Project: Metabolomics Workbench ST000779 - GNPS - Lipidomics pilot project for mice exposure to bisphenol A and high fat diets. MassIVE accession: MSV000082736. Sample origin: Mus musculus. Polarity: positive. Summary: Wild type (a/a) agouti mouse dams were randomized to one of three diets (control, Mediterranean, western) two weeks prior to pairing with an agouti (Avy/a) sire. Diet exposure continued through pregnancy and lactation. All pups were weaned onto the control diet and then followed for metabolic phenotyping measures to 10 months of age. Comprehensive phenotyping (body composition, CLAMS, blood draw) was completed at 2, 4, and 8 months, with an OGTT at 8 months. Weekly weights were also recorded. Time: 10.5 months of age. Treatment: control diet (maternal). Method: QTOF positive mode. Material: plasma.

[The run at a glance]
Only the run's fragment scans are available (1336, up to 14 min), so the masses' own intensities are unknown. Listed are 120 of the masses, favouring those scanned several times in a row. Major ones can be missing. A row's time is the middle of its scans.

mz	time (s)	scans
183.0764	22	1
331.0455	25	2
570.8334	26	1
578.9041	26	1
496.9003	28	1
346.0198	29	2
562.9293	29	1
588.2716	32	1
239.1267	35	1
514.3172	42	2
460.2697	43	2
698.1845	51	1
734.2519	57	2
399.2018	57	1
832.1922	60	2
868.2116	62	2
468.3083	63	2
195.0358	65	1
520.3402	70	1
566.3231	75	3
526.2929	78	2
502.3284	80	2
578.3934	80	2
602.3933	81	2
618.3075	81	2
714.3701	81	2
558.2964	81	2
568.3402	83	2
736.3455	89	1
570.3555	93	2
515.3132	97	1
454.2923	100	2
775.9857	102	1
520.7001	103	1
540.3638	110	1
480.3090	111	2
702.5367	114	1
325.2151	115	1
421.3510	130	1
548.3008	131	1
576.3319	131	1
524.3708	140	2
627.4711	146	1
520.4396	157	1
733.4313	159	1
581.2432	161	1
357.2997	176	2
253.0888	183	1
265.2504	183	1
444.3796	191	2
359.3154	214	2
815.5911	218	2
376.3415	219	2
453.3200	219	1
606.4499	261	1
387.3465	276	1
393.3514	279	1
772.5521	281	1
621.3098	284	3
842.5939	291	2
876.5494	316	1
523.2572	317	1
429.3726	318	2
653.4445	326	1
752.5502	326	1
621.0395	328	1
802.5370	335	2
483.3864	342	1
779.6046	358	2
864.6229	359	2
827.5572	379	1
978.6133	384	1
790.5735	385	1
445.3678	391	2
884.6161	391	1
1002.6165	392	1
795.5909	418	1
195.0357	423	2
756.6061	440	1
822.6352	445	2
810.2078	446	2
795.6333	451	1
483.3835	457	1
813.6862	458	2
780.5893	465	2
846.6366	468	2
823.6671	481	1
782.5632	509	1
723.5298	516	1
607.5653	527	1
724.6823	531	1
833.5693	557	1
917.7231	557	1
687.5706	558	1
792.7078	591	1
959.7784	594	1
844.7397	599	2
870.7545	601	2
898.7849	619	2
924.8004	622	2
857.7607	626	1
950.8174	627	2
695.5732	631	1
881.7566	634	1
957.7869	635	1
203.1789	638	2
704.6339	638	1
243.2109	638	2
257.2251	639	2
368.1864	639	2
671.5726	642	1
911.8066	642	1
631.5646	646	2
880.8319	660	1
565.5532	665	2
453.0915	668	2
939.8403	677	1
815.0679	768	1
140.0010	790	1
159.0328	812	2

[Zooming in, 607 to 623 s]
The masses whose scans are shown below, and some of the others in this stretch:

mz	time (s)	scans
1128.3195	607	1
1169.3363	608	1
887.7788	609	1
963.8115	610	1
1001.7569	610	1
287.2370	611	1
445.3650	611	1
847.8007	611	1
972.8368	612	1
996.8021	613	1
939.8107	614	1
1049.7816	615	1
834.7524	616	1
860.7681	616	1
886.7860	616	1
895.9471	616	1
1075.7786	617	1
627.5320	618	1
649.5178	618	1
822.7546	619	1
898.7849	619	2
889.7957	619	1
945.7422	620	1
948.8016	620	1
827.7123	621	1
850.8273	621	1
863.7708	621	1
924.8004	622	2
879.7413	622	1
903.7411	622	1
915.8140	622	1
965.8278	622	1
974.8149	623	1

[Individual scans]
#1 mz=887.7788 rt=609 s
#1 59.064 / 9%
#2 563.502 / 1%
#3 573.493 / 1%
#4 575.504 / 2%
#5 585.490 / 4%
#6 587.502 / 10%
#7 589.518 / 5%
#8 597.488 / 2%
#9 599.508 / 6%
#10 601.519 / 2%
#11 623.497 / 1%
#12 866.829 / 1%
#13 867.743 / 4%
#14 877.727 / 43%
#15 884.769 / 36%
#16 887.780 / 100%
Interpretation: Best ion formula, uncertain: C55H103N2O6+. This ion alone may not settle the call.

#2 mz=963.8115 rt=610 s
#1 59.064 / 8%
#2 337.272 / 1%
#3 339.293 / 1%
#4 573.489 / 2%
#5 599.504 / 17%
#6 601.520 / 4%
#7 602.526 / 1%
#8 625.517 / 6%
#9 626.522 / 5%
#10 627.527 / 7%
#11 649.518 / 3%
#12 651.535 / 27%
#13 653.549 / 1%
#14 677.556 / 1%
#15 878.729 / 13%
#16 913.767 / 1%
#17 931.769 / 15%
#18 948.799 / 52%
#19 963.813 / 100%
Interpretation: Best ion formula, uncertain: C61H107N2O6+. This ion alone may not settle the call.

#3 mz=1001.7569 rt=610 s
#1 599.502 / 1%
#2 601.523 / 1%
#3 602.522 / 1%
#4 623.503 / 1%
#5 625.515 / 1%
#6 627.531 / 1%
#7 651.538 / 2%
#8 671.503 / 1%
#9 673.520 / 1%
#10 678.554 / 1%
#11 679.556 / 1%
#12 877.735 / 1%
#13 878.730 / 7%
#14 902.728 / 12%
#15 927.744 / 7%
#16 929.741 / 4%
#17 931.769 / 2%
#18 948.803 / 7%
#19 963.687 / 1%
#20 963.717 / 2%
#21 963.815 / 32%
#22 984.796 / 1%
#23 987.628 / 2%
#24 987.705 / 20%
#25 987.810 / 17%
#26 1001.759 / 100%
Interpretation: Best ion formula, uncertain: C65H102NaO6+. This ion alone may not settle the call.

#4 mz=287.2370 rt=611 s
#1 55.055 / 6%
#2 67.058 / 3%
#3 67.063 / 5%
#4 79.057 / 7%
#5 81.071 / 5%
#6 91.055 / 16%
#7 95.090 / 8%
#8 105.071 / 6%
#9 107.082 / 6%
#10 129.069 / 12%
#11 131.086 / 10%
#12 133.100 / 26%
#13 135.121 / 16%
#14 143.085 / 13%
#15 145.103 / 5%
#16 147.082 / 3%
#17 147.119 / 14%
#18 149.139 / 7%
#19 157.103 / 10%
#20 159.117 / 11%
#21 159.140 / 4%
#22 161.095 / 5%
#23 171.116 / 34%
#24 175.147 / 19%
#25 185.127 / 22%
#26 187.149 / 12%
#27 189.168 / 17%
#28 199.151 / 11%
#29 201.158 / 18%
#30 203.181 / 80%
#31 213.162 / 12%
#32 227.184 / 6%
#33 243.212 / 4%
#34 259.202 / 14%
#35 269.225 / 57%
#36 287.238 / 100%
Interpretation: Composition C20H31O+; not identified further. May be an in-source fragment.

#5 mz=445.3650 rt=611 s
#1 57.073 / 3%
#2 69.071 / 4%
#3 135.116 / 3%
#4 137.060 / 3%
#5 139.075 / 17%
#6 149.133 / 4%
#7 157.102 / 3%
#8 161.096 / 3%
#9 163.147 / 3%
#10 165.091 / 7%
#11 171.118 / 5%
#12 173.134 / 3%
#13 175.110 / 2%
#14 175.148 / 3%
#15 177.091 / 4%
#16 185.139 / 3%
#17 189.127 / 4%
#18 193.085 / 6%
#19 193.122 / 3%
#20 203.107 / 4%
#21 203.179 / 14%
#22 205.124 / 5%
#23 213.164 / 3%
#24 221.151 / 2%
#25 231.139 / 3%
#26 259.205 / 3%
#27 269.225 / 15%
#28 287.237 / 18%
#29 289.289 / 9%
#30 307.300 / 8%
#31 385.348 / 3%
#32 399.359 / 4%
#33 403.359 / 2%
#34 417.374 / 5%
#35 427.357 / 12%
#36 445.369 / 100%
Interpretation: Best ion formula, uncertain: C29H49O3+. This scan alone may not settle the call. Confidence 0.74.
Peaks: 135.116 = C10H15+; 137.060 = C8H9O2+; 139.075 = C8H11O2+; 149.133 = C11H17+; 157.102 = C12H13+; 161.096 = C11H13O+; 165.091 = C10H13O2+; 171.118 = C13H15+; 173.134 = C13H17+; 175.148 = C13H19+; 177.091 = C11H13O2+; 189.127 = C13H17O+; 203.107 = C13H15O2+; 203.179 = C15H23+; 205.124 = C13H17O2+; 213.164 = C16H21+; 231.139 = C15H19O2+; 287.237 = C20H31O+; 289.289 = C21H37+; 307.300 = C21H39O+; 385.348 = C27H45O+; 403.359 = C27H47O2+; 417.374 = C28H49O2+; 427.357 = C29H47O2+; 445.369 = precursor

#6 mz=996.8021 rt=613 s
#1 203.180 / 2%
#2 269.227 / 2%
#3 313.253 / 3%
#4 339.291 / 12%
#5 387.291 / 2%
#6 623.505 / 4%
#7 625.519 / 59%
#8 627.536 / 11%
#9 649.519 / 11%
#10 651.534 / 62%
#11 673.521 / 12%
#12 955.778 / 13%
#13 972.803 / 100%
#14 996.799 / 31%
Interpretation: Composition C65H106NO6+; not identified further. Confidence 0.91. Likely class: Glycerolipids.
Peaks: 339.291 = C21H39O3+; 623.505 = C41H67O4+; 625.519 = C41H69O4+; 627.536 = C41H71O4+; 649.519 = C43H69O4+; 651.534 = C43H71O4+; 673.521 = C45H69O4+; 955.778 = C63H103O6+; 996.799 = precursor

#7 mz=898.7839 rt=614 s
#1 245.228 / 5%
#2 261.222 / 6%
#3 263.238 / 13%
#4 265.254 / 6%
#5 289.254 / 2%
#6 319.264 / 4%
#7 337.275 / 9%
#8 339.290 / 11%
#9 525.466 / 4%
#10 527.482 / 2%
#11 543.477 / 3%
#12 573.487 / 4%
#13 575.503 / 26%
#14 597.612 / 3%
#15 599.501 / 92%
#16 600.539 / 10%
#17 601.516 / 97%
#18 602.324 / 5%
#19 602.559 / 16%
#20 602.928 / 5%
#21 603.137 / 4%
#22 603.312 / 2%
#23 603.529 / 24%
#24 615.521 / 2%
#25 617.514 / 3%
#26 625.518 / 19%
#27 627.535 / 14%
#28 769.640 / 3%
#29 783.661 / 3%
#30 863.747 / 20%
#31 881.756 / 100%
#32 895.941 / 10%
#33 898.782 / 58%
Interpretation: Level 3: TG 54:5 | C57H100O6 | [M+NH4]+. Sum composition; the individual chains are not resolved.
Peaks: 245.228 = C18H29+; 261.222 = C18H29O+; 263.238 = C18H31O+; 265.254 = C18H33O+; 319.264 = C21H35O2+; 337.275 = C21H37O3+; 339.290 = C21H39O3+; 575.503 = C37H67O4+; 600.539 = C39H70NO3+; 625.518 = C41H69O4+; 627.535 = C41H71O4+; 863.747 = C57H99O5+; 898.782 = precursor

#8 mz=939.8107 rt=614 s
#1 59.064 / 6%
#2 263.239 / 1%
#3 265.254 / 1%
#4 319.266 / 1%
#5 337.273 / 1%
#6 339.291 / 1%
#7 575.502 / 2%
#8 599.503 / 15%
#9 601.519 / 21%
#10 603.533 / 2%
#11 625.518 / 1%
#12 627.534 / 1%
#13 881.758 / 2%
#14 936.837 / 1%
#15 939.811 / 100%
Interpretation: Best ion formula, uncertain: C59H107N2O6+. This ion alone may not settle the call. Confidence 0.74.
Peaks: 263.239 = C18H31O+; 265.254 = C18H33O+; 339.291 = C21H39O3+; 881.758 = C57H101O6+; 939.811 = precursor

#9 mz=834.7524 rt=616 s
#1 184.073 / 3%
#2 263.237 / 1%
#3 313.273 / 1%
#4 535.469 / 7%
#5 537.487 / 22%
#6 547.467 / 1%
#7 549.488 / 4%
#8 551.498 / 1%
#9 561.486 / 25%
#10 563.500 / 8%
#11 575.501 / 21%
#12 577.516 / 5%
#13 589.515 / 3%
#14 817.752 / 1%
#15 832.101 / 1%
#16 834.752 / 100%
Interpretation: Level 3: TG 49:2 | C52H96O6 | [M+NH4]+. Sum composition; the individual chains are not resolved.
Peaks: 263.237 = C18H31O+; 537.487 = C34H65O4+; 549.488 = C35H65O4+; 834.752 = precursor

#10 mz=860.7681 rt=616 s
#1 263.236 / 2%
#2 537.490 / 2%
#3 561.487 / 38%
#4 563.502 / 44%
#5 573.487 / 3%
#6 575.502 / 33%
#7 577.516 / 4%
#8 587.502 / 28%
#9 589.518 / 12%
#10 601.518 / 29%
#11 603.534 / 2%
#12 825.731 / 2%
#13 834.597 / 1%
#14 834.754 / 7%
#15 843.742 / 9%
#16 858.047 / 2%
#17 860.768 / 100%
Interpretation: triacylglycerol; TG 51:3; C54H98O6; [M+NH4]+.
Peaks: 537.490 = C34H65O4+; 561.487 = C36H65O4+; 573.487 = C37H65O4+; 587.502 = C38H67O4+; 589.518 = C38H69O4+; 601.518 = C39H69O4+; 603.534 = C39H71O4+; 834.754 = C52H100NO6+; 843.742 = C54H99O6+; 860.768 = precursor

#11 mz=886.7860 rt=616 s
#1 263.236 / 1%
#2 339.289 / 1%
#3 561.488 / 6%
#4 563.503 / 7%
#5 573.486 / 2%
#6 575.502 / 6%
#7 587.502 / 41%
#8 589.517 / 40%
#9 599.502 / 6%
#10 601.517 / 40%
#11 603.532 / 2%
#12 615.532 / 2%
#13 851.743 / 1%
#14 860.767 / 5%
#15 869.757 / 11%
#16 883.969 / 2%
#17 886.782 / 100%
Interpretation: Lipid: TG 53:4 (C56H100O6, [M+NH4]+). Only the total of carbons and double bonds is known.
Peaks: 561.488 = C36H65O4+; 563.503 = C36H67O4+; 575.502 = C37H67O4+; 886.782 = precursor

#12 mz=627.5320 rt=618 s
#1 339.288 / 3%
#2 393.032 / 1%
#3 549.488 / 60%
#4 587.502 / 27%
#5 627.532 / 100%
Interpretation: Ranked ion formulas (unconfirmed): C39H72NaO4+, score 0.12. Mass differences fit C6H6 to 549.488.

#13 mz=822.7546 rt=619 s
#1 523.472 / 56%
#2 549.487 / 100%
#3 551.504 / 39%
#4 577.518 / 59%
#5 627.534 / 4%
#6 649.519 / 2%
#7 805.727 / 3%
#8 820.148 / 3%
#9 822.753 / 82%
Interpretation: triacylglycerol; TG 48:1; C51H96O6; [M+NH4]+.
Peaks: 523.472 = C33H63O4+; 549.487 = C35H65O4+; 551.504 = C35H67O4+; 577.518 = C37H69O4+; 822.753 = precursor

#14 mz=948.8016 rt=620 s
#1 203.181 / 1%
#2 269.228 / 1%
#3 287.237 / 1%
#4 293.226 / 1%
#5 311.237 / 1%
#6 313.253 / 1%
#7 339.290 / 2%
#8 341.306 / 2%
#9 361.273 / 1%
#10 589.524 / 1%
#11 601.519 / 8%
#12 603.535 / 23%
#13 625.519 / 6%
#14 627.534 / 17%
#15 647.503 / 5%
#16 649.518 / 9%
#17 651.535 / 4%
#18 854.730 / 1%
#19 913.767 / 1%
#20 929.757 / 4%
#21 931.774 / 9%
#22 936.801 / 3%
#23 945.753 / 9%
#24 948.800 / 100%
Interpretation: Level 3: TG 58:8 | C61H102O6 | [M+NH4]+.
Peaks: 203.181 = C15H23+; 269.228 = C20H29+; 287.237 = C20H31O+; 311.237 = C22H31O+; 339.290 = C21H39O3+; 341.306 = C21H41O3+; 601.519 = C39H69O4+; 603.535 = C39H71O4+; 625.519 = C41H69O4+; 627.534 = C41H71O4+; 647.503 = C43H67O4+; 649.518 = C43H69O4+; 651.535 = C43H71O4+; 931.774 = C61H103O6+; 948.800 = precursor

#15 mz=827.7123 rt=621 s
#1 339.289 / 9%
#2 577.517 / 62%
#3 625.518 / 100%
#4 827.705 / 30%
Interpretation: Comes out with scan 13, and together they fit one molecule, C51H96O6, as [M+NH4]+ there and [M+Na]+ here. So this ion is probably C51H96NaO6+.
Peaks: 577.517 = C35H70NaO4+; 625.518 = C39H70NaO4+; 827.705 = precursor

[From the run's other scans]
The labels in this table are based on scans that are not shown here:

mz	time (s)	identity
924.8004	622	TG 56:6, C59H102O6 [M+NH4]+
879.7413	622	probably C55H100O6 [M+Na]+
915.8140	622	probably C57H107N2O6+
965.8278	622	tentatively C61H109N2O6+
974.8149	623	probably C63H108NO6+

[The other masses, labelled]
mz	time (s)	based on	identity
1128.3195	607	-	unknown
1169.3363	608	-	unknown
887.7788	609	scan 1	tentatively C55H103N2O6+
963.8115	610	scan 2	tentatively C61H107N2O6+
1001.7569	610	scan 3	tentatively C65H102NaO6+
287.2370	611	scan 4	probably C20H31O+
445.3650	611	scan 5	tentatively C29H49O3+
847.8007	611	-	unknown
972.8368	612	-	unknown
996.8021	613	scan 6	C65H106NO6+
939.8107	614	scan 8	tentatively C59H107N2O6+
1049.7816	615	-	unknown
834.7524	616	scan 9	TG 49:2, C52H96O6 [M+NH4]+
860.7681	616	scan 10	TG 51:3, C54H98O6 [M+NH4]+
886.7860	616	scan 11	TG 53:4, C56H100O6 [M+NH4]+
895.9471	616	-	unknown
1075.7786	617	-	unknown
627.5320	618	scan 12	unknown
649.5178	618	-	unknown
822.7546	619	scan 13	TG 48:1, C51H96O6 [M+NH4]+
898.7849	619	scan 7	TG 54:5, C57H100O6 [M+NH4]+
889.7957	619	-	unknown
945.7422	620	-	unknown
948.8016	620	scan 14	TG 58:8, C61H102O6 [M+NH4]+
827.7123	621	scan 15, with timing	probably [M+Na]+ of the molecule that gives 822.7546 (TG 48:1)
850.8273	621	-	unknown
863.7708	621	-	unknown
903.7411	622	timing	probably [M+Na]+ of the molecule that gives 898.7849 (TG 54:5)

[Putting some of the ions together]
- At 619 s, 2 masses probably come from one molecule, TG 48:1 (C51H96O6): 822.7546 [M+NH4]+ and 827.7123 [M+Na]+.
- At 619 s, 2 masses probably come from one molecule, TG 54:5 (C57H100O6): 898.7849 [M+NH4]+ and 903.7411 [M+Na]+.